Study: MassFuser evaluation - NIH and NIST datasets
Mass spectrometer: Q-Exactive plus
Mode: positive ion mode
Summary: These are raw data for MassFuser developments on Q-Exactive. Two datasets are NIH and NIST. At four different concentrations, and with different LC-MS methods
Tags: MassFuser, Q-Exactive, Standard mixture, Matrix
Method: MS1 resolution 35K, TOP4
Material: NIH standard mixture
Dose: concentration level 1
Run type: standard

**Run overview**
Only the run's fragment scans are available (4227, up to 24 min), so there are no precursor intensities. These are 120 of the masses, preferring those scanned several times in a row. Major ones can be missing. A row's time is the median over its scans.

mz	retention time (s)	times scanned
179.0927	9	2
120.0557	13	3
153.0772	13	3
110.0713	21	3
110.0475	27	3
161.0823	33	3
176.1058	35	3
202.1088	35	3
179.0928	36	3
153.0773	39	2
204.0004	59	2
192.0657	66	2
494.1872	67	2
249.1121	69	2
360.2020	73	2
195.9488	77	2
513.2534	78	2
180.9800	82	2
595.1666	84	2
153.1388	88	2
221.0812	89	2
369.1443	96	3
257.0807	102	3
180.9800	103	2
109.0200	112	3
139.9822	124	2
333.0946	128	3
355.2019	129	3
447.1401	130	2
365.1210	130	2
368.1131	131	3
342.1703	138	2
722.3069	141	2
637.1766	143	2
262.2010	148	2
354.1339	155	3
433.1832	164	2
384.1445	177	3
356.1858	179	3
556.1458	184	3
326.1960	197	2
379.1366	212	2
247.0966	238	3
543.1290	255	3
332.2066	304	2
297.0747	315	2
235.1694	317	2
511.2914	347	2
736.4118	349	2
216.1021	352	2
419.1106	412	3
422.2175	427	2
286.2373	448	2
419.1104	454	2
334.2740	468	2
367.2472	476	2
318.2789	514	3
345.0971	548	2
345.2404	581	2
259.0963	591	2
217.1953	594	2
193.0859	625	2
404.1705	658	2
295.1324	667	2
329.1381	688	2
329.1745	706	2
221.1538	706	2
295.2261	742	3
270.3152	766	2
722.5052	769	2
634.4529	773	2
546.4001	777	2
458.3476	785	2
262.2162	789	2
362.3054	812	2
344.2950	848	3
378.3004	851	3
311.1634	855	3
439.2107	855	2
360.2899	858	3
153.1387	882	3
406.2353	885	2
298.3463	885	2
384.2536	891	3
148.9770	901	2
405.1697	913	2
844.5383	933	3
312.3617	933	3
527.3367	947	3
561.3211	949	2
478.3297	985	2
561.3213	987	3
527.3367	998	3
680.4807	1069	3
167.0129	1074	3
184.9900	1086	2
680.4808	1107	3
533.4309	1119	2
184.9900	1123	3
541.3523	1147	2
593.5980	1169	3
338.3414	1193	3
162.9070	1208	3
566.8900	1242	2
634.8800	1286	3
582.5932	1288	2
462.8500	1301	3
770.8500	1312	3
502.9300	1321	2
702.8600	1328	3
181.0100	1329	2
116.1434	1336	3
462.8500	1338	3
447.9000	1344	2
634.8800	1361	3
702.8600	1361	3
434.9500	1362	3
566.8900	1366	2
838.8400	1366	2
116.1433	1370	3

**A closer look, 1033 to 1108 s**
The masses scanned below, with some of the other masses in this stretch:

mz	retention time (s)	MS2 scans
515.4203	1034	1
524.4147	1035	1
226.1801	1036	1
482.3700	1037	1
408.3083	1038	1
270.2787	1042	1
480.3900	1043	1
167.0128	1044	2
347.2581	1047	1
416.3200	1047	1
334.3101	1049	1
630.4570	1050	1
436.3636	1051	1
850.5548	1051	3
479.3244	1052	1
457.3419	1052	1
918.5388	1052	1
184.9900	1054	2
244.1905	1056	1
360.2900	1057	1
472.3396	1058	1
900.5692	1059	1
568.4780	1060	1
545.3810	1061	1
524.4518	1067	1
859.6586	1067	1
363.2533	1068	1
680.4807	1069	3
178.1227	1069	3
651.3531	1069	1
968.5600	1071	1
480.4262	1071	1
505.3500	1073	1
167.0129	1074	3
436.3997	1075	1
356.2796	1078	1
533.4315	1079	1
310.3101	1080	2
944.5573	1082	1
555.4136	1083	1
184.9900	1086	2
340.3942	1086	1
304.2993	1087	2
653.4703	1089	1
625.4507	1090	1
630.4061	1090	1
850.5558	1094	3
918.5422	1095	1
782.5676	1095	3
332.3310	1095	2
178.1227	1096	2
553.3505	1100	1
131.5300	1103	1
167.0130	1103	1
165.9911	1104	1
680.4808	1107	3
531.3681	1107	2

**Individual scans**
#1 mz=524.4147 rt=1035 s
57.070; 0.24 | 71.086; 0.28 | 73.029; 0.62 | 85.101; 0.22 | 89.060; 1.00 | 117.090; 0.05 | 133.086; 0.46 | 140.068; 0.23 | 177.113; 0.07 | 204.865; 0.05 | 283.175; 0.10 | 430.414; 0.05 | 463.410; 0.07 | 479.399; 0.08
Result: C27H58NO8+; most likely C27H54O8 as [M+NH4]+. No structure assigned. Likely class: Carboxylic acids and derivatives.
Assigned peaks:
- 57.070: C4H9+
- 71.086: C5H11+
- 73.029: C3H5O2+
- 85.101: C6H13+
- 117.090: C6H13O2+
- 283.175: C12H27O7+
Ranked candidates for C27H54O8 [M+NH4]+:
- CCCCCCCCCCCCCCOCCOCCOCCOCCOCCOCCOC=O (in silico): 0.14
- something else: 0.86

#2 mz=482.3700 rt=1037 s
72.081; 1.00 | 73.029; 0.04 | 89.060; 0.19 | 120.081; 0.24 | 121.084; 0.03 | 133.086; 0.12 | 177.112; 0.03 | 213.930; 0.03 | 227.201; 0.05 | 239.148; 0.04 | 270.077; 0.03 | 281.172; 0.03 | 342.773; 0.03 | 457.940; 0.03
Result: Tentative composition C24H52NO8+. The call may need more than this one scan.
Assigned peaks:
- 89.060: C4H9O2+
- 133.086: C6H13O3+
- 227.201: C14H27O2+

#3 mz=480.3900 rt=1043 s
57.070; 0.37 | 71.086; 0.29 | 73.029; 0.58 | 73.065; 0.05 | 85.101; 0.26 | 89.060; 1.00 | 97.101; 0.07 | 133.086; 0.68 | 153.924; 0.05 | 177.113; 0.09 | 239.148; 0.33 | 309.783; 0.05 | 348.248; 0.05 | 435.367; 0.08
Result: C25H54NO7+; most likely C25H50O7 as [M+NH4]+. No structure assigned. Likely class: Carboxylic acids and derivatives.
Assigned peaks:
- 57.070: C4H9+
- 71.086: C5H11+
- 73.029: C3H5O2+
- 73.065: C4H9O+
- 85.101: C6H13+
- 97.101: C7H13+
- 239.148: C10H23O6+
- 435.367: C24H51O6+
Ranked candidates for C25H50O7 [M+NH4]+:
- CCCCCCCCCCCCCCOCCOCCOCCOCCOCCOC=O (in silico): 0.11
- CCCCCCCCCCCCCOCCOCCOCCOCCOCCOC(C)=O: 0.05
- something else: 0.84

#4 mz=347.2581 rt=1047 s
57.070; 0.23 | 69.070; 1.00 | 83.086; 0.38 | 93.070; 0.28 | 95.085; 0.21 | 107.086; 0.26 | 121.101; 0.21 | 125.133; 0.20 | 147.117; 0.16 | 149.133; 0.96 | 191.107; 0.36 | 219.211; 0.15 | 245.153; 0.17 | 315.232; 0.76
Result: Ion formula C22H35O3+; adduct and structure open.
Assigned peaks:
- 57.070: C4H9+
- 69.070: C5H9+
- 83.086: C6H11+
- 93.070: C7H9+
- 95.085: C7H11+
- 107.086: C8H11+
- 121.101: C9H13+
- 125.133: C9H17+
- 147.117: C11H15+
- 149.133: C11H17+
- 191.107: C12H15O2+
- 219.211: C16H27+
- 245.153: C16H21O2+
- 315.232: C21H31O2+

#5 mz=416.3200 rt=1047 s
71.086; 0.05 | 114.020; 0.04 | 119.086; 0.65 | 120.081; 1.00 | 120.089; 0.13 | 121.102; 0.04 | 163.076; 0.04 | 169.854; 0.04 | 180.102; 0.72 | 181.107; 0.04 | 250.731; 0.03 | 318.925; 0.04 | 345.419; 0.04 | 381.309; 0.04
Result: Small ions: 120.081 C8H10N+, 119.086 C9H11+. Tentative formulas, best first: C23H46NO3S+, score 0.37.

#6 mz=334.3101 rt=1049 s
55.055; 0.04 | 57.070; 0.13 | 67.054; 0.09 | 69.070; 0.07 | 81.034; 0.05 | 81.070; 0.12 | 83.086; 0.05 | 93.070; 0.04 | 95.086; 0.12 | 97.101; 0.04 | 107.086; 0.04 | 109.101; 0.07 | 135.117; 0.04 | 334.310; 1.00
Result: Ion formula C22H40NO+; adduct and structure open. Likely class: Fatty Acyls.
Assigned peaks:
- 55.055: C4H7+
- 57.070: C4H9+
- 67.054: C5H7+
- 69.070: C5H9+
- 81.034: C5H5O+
- 81.070: C6H9+
- 83.086: C6H11+
- 93.070: C7H9+
- 95.086: C7H11+
- 97.101: C7H13+
- 107.086: C8H11+
- 109.101: C8H13+
- 135.117: C10H15+
- 334.310: C22H40NO+ precursor

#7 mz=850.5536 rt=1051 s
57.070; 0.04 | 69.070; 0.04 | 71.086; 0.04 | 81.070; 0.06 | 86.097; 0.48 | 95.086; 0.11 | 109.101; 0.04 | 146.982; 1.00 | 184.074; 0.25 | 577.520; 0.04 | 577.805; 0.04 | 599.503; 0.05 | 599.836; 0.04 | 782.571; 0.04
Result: Small ions: 95.086 C7H11+, 86.097 C5H12N+, 81.070 C6H9+.

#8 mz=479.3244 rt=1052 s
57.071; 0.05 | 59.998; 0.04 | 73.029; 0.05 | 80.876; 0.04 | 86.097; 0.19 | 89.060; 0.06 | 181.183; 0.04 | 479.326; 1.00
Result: C28H44N2NaO3+; most likely C28H44N2O3 as [M+Na]+. No structure assigned. Likely class: Carboxylic acids and derivatives. Another ion of the same compound would help confirm this.
Assigned peaks:
- 57.071: C4H9+
- 73.029: C3H5O2+
- 86.097: C5H12N+
- 479.326: C28H44N2NaO3+ precursor

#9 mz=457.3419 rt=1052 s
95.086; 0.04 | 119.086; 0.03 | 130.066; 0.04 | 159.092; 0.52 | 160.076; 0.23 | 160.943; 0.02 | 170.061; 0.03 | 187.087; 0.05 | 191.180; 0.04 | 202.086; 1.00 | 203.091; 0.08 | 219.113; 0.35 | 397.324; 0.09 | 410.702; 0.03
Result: Comes out with scan 8, and the two masses fit one molecule, C28H44N2O3, as [M+Na]+ there and [M+H]+ here. The ion is then C28H45N2O3+.
Assigned peaks:
- 95.086: C7H11+
- 130.066: C9H8N+
- 159.092: C10H11N2+
- 160.076: C10H10NO+
- 187.087: C11H11N2O+
- 191.180: C14H23+
- 202.086: C12H12NO2+
- 219.113: C12H15N2O2+
Ranked candidates for C28H44N2O3 [M+H]+:
- CCCCCCCCCCCCCCCC(=O)NC(Cc1c[nH]c2ccccc12)C(=O)OC (in silico): 0.21
- something else: 0.79

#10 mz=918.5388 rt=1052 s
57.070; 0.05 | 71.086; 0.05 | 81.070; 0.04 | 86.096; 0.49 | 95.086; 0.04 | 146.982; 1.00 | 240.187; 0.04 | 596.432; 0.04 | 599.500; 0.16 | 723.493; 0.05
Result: Small ions: 86.096 C5H12N+, 71.086 C5H11+.

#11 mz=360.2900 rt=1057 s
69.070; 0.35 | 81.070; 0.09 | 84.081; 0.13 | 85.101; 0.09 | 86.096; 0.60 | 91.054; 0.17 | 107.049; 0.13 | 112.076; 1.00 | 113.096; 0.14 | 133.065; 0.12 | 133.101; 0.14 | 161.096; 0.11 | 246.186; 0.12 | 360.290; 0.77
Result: Ion formula C23H38NO2+; adduct and structure open.
Assigned peaks:
- 69.070: C5H9+
- 81.070: C6H9+
- 84.081: C5H10N+
- 85.101: C6H13+
- 86.096: C5H12N+
- 91.054: C7H7+
- 107.049: C7H7O+
- 112.076: C6H10NO+
- 113.096: C7H13O+
- 133.065: C9H9O+
- 133.101: C10H13+
- 161.096: C11H13O+
- 246.186: C16H24NO+
- 360.290: C23H38NO2+ precursor

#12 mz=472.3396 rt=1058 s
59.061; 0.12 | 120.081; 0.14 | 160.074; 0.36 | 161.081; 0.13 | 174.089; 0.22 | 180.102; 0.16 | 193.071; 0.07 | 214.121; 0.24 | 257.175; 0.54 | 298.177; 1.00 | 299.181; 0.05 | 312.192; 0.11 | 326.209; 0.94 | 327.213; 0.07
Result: Small ions: 161.081 C7H13O4+, 120.081 C8H10N+, 59.061 C2H7N2+.

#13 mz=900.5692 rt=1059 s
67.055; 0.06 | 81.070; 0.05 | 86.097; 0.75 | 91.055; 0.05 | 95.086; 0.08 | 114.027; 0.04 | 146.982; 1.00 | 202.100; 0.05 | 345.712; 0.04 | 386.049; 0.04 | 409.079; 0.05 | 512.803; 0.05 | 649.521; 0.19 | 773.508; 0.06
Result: Small ions: 95.086 C7H11+, 91.055 C7H7+, 86.097 C5H12N+.

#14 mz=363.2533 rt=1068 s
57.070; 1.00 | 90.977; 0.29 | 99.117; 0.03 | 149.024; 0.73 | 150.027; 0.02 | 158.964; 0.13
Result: [M+H]+ of C22H34O4; a weak lead is Diheptyl phthalate, CCCCCCCOC(=O)c1ccccc1C(=O)OCCCCCCC or something close to it.
Assigned peaks:
- 57.070: C4H9+
- 149.024: C8H5O3+

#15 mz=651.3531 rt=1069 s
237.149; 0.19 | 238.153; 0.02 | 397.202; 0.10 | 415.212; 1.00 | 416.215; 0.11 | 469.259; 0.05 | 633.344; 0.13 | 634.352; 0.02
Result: C38H51O9+; most likely C38H50O9 as [M+H]+. No structure assigned. Likely class: Benzopyrans.
Assigned peaks:
- 237.149: C14H21O3+
- 397.202: C24H29O5+
- 415.212: C24H31O6+
- 469.259: C28H37O6+
- 633.344: C38H49O8+
Ranked candidates for C38H50O9 [M+H]+:
- CC(C)C(=O)c1c(O)c(C(C2=C(O)C(C)(C)C(=O)C(C)(C)C2=O)C(C)C)c(O)c2c1OC1=C(C(=O)C(C)(C)C(=O)C1(C)C)C2C(C)C: 0.46
- CC(C)C(=O)c1c(O)c2c(c3c1OC1(O)C(C(=O)C(C)(C)C(=O)C1(C)C)C3C(C)C)OC1=C(C(=O)C(C)(C)C(=O)C1(C)C)C2C(C)C: 0.04
- something else: 0.50

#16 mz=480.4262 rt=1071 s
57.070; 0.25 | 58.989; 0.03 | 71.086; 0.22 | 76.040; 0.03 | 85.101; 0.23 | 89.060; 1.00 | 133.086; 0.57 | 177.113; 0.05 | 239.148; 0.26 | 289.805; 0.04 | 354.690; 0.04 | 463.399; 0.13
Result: C26H58NO6+; most likely C26H54O6 as [M+NH4]+. No structure assigned. Likely class: Organooxygen compounds.
Assigned peaks:
- 57.070: C4H9+
- 71.086: C5H11+
- 85.101: C6H13+
- 239.148: C10H23O6+
- 463.399: C26H55O6+
Ranked candidates for C26H54O6 [M+NH4]+:
- 2-[2-[2-[2-(2-hexadecoxyethoxy)ethoxy]ethoxy]ethoxy]ethanol, CCCCCCCCCCCCCCCCOCCOCCOCCOCCOCCO: 0.48
- something else: 0.52

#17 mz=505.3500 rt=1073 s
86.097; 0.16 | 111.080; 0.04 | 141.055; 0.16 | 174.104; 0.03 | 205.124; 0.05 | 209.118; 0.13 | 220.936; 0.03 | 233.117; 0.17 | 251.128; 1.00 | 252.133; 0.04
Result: Small ions: 141.055 C7H9O3+, 86.097 C5H12N+. Tentative formulas, best first: C25H49N2O8+, score 0.09.

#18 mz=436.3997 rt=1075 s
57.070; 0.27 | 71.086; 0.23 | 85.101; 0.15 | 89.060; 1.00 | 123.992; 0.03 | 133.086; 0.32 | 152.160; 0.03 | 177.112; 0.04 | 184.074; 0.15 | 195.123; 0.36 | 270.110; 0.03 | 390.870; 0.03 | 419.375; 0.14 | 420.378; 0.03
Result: [M+NH4]+ of C24H50O5; a weak lead is 2-[2-[2-(2-hexadecoxyethoxy)ethoxy]ethoxy]ethanol, CCCCCCCCCCCCCCCCOCCOCCOCCOCCO or something close to it. Likely class: Organooxygen compounds.
Assigned peaks:
- 57.070: C4H9+
- 71.086: C5H11+
- 85.101: C6H13+
- 195.123: C8H19O5+

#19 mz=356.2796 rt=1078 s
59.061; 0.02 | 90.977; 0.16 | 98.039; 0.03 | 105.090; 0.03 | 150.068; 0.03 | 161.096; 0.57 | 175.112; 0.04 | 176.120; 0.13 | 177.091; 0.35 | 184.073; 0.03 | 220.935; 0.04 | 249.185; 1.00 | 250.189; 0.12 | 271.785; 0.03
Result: Tentative formulas, best first: C20H38NO4+, score 0.29.

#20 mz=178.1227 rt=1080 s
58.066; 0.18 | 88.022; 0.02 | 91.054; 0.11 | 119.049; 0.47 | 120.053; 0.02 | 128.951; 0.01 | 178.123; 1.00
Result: Ion formula C11H16NO+; adduct and structure open.
Assigned peaks:
- 58.066: C3H8N+
- 91.054: C7H7+
- 119.049: C8H7O+
- 178.123: C11H16NO+ precursor
Ranked candidates for C11H16NO [M]+:
- (3-formylphenyl)methyl-trimethylazanium, C[N+](C)(C)Cc1cccc(C=O)c1: 0.18
- (2-formylphenyl)methyl-trimethylazanium, C[N+](C)(C)Cc1ccccc1C=O: 0.18
- trimethyl(phenacyl)azanium, C[N+](C)(C)CC(=O)c1ccccc1: 0.16
- (4-formylphenyl)methyl-trimethylazanium, C[N+](C)(C)Cc1ccc(C=O)cc1: 0.04
- something else: 0.44

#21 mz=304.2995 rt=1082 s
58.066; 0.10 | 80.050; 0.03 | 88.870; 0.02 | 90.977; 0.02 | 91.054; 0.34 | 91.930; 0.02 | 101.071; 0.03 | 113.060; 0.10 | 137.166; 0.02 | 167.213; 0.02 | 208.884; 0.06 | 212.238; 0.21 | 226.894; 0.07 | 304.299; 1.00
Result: [M]+ of C21H38N: Benzododecinium, CCCCCCCCCCCC[N+](C)(C)Cc1ccccc1, or an isomer much like it. Likely class: Benzene and substituted derivatives.
Assigned peaks:
- 58.066: C3H8N+
- 80.050: C5H6N+
- 91.054: C7H7+
- 212.238: C14H30N+
- 304.299: C21H38N+ precursor

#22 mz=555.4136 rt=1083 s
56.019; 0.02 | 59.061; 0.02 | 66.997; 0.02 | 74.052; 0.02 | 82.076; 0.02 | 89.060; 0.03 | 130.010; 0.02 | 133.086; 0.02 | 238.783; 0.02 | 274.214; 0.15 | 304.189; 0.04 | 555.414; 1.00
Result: Tentative composition C32H56N2NaO4+. Another ion of the same compound would help confirm this.
Assigned peaks:
- 59.061: C2H7N2+
- 130.010: C2H5NNaO4+
- 274.214: C16H29NNaO+
- 304.189: C16H27NNaO3+
- 555.414: C32H56N2NaO4+ precursor

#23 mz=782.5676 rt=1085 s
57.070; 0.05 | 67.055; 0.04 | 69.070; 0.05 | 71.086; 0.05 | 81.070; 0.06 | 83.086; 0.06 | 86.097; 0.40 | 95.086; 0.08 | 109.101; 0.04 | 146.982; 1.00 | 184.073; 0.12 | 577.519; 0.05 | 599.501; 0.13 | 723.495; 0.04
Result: [M+Na]+ of PC 34:1, C42H82NO8P.
Assigned peaks:
- 57.070: C4H9+
- 69.070: C5H9+
- 71.086: C5H11+
- 81.070: C6H9+
- 83.086: C6H11+
- 86.097: C5H12N+
- 95.086: C7H11+
- 109.101: C8H13+
- 146.982: C2H5NaO4P+

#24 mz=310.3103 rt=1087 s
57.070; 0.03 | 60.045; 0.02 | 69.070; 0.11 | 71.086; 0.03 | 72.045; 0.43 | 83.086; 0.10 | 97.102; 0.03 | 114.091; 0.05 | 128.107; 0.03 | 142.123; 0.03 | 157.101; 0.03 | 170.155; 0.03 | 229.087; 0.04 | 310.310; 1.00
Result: Tentative composition C20H40NO+.
Assigned peaks:
- 57.070: C4H9+
- 69.070: C5H9+
- 71.086: C5H11+
- 72.045: C3H6NO+
- 83.086: C6H11+
- 97.102: C7H13+
- 114.091: C6H12NO+
- 128.107: C7H14NO+
- 142.123: C8H16NO+
- 170.155: C10H20NO+
- 310.310: C20H40NO+ precursor

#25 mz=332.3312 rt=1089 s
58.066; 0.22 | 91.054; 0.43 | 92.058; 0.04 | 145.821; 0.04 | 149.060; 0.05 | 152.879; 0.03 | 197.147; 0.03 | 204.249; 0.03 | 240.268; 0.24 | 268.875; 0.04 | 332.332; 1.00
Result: [M]+ of C23H42N: Benzyl-dimethyl-tetradecylammonium, CCCCCCCCCCCCCC[N+](C)(C)Cc1ccccc1, or an isomer much like it.
Assigned peaks:
- 58.066: C3H8N+
- 91.054: C7H7+
- 240.268: C16H34N+
- 332.332: C23H42N+ precursor

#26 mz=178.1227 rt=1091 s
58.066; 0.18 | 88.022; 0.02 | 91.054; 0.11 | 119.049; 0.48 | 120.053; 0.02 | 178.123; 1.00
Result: Ion formula C11H16NO+; adduct and structure open. Likely class: Benzene and substituted derivatives.
Assigned peaks:
- 58.066: C3H8N+
- 91.054: C7H7+
- 119.049: C8H7O+
- 178.123: C11H16NO+ precursor
Ranked candidates for C11H16NO [M]+:
- (3-formylphenyl)methyl-trimethylazanium, C[N+](C)(C)Cc1cccc(C=O)c1: 0.34
- (2-formylphenyl)methyl-trimethylazanium, C[N+](C)(C)Cc1ccccc1C=O: 0.27
- trimethyl(phenacyl)azanium, C[N+](C)(C)CC(=O)c1ccccc1: 0.16
- (4-formylphenyl)methyl-trimethylazanium, C[N+](C)(C)Cc1ccc(C=O)cc1: 0.04
- something else: 0.19

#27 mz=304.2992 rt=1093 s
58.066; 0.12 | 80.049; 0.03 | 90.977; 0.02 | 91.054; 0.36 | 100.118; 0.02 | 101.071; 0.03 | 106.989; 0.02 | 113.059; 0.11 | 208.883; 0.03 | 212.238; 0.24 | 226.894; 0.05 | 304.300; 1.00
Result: [M]+ of C21H38N: Benzododecinium, CCCCCCCCCCCC[N+](C)(C)Cc1ccccc1, or an isomer much like it. Likely class: Benzene and substituted derivatives.
Assigned peaks:
- 58.066: C3H8N+
- 80.049: C5H6N+
- 91.054: C7H7+
- 212.238: C14H30N+
- 304.300: C21H38N+ precursor

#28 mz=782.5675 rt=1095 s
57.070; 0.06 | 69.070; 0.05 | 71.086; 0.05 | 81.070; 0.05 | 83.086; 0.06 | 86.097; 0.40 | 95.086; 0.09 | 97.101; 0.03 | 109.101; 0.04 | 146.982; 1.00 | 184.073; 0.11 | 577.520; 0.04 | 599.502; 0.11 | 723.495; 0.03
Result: [M+Na]+ of PC 34:1, C42H82NO8P.
Assigned peaks:
- 57.070: C4H9+
- 69.070: C5H9+
- 71.086: C5H11+
- 81.070: C6H9+
- 83.086: C6H11+
- 86.097: C5H12N+
- 95.086: C7H11+
- 146.982: C2H5NaO4P+
- 577.520: C37H69O4+

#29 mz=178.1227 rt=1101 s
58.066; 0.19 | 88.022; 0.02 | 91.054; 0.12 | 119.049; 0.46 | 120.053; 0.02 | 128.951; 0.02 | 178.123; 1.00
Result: Ion formula C11H16NO+; adduct and structure open. Likely class: Benzene and substituted derivatives.
Assigned peaks:
- 58.066: C3H8N+
- 91.054: C7H7+
- 119.049: C8H7O+
- 178.123: C11H16NO+ precursor
Ranked candidates for C11H16NO [M]+:
- (3-formylphenyl)methyl-trimethylazanium, C[N+](C)(C)Cc1cccc(C=O)c1: 0.18
- (2-formylphenyl)methyl-trimethylazanium, C[N+](C)(C)Cc1ccccc1C=O: 0.18
- trimethyl(phenacyl)azanium, C[N+](C)(C)CC(=O)c1ccccc1: 0.16
- (4-formylphenyl)methyl-trimethylazanium, C[N+](C)(C)Cc1ccc(C=O)cc1: 0.04
- something else: 0.44

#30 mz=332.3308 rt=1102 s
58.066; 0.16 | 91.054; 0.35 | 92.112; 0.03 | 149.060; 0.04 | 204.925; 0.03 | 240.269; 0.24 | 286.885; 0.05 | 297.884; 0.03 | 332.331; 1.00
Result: [M]+ of C23H42N: Benzyl-dimethyl-tetradecylammonium, CCCCCCCCCCCCCC[N+](C)(C)Cc1ccccc1, or an isomer much like it. Likely class: Benzene and substituted derivatives.
Assigned peaks:
- 58.066: C3H8N+
- 91.054: C7H7+
- 240.269: C16H34N+
- 332.331: C23H42N+ precursor

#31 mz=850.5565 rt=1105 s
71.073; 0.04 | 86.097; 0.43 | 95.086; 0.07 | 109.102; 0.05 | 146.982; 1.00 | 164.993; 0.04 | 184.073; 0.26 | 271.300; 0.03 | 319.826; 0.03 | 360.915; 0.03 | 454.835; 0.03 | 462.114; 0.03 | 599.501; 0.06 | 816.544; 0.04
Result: Small ions: 95.086 C7H11+, 86.097 C5H12N+.

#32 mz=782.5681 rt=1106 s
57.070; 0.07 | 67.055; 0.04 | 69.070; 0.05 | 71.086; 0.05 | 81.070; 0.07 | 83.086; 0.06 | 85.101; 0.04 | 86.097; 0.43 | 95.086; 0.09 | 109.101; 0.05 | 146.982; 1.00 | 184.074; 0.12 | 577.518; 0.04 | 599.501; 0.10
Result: [M+Na]+ of PC 34:1, C42H82NO8P.
Assigned peaks:
- 57.070: C4H9+
- 69.070: C5H9+
- 71.086: C5H11+
- 81.070: C6H9+
- 83.086: C6H11+
- 86.097: C5H12N+
- 95.086: C7H11+
- 109.101: C8H13+
- 146.982: C2H5NaO4P+

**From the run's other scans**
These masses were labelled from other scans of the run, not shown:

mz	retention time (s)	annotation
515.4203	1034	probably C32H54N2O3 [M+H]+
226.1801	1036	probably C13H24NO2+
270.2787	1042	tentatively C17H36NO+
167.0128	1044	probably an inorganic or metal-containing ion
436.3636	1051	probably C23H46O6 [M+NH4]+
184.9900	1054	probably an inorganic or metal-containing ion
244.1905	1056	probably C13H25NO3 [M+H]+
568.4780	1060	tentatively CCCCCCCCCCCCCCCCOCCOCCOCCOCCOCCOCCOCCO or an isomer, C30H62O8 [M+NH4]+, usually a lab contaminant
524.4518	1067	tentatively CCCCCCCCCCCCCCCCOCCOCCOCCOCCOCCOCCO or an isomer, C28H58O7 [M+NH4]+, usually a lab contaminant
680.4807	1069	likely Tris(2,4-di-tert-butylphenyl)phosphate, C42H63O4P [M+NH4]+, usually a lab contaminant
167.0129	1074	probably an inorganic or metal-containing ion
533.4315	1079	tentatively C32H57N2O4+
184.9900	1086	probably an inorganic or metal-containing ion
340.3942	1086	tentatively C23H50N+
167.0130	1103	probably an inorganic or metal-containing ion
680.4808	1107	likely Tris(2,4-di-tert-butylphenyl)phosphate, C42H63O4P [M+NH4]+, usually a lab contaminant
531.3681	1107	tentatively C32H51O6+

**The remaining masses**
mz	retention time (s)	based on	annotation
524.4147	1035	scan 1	probably C27H54O8 [M+NH4]+
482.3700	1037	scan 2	tentatively C24H52NO8+
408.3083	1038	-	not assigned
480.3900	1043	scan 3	probably C25H50O7 [M+NH4]+
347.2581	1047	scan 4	C22H35O3+
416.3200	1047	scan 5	not assigned
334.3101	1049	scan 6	C22H40NO+
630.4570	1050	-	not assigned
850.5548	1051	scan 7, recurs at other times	not assigned (perhaps background, or a peak's tail)
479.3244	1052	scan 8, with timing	probably [M+Na]+ of the molecule that gives 457.3419 (C28H44N2O3)
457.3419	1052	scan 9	probably C28H44N2O3 [M+H]+
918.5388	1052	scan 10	not assigned
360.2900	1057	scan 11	C23H38NO2+
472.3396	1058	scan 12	not assigned
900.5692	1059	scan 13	not assigned
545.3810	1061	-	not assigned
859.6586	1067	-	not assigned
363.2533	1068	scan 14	tentatively Diheptyl phthalate or an isomer, C22H34O4 [M+H]+, usually a lab contaminant
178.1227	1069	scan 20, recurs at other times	C11H16NO+ (perhaps background, or a peak's tail)
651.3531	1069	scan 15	probably C38H50O9 [M+H]+
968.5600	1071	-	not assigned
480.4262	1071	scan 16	probably C26H54O6 [M+NH4]+
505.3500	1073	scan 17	not assigned
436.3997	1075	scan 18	tentatively 2-[2-[2-(2-hexadecoxyethoxy)ethoxy]ethoxy]ethanol or an isomer, C24H50O5 [M+NH4]+, usually a lab contaminant
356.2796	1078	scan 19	not assigned
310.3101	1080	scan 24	tentatively C20H40NO+
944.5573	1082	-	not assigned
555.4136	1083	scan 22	tentatively C32H56N2NaO4+
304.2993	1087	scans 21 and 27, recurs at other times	Benzododecinium or an isomer, C21H38N [M]+, usually a lab contaminant (perhaps background, or a peak's tail)
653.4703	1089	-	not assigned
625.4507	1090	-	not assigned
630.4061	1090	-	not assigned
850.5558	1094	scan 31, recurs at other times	not assigned (perhaps background, or a peak's tail)
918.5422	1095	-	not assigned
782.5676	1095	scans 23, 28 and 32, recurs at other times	PC 34:1, C42H82NO8P [M+Na]+ (perhaps background, or a peak's tail)
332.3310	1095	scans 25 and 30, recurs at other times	Benzyl-dimethyl-tetradecylammonium or an isomer, C23H42N [M]+, usually a lab contaminant (perhaps background, or a peak's tail)
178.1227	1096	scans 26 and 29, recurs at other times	C11H16NO+ (perhaps background, or a peak's tail)
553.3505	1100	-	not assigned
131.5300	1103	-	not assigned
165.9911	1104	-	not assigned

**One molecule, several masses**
- At 1052 s, 2 masses probably come from one molecule, C28H44N2O3: 457.3419 [M+H]+ and 479.3244 [M+Na]+.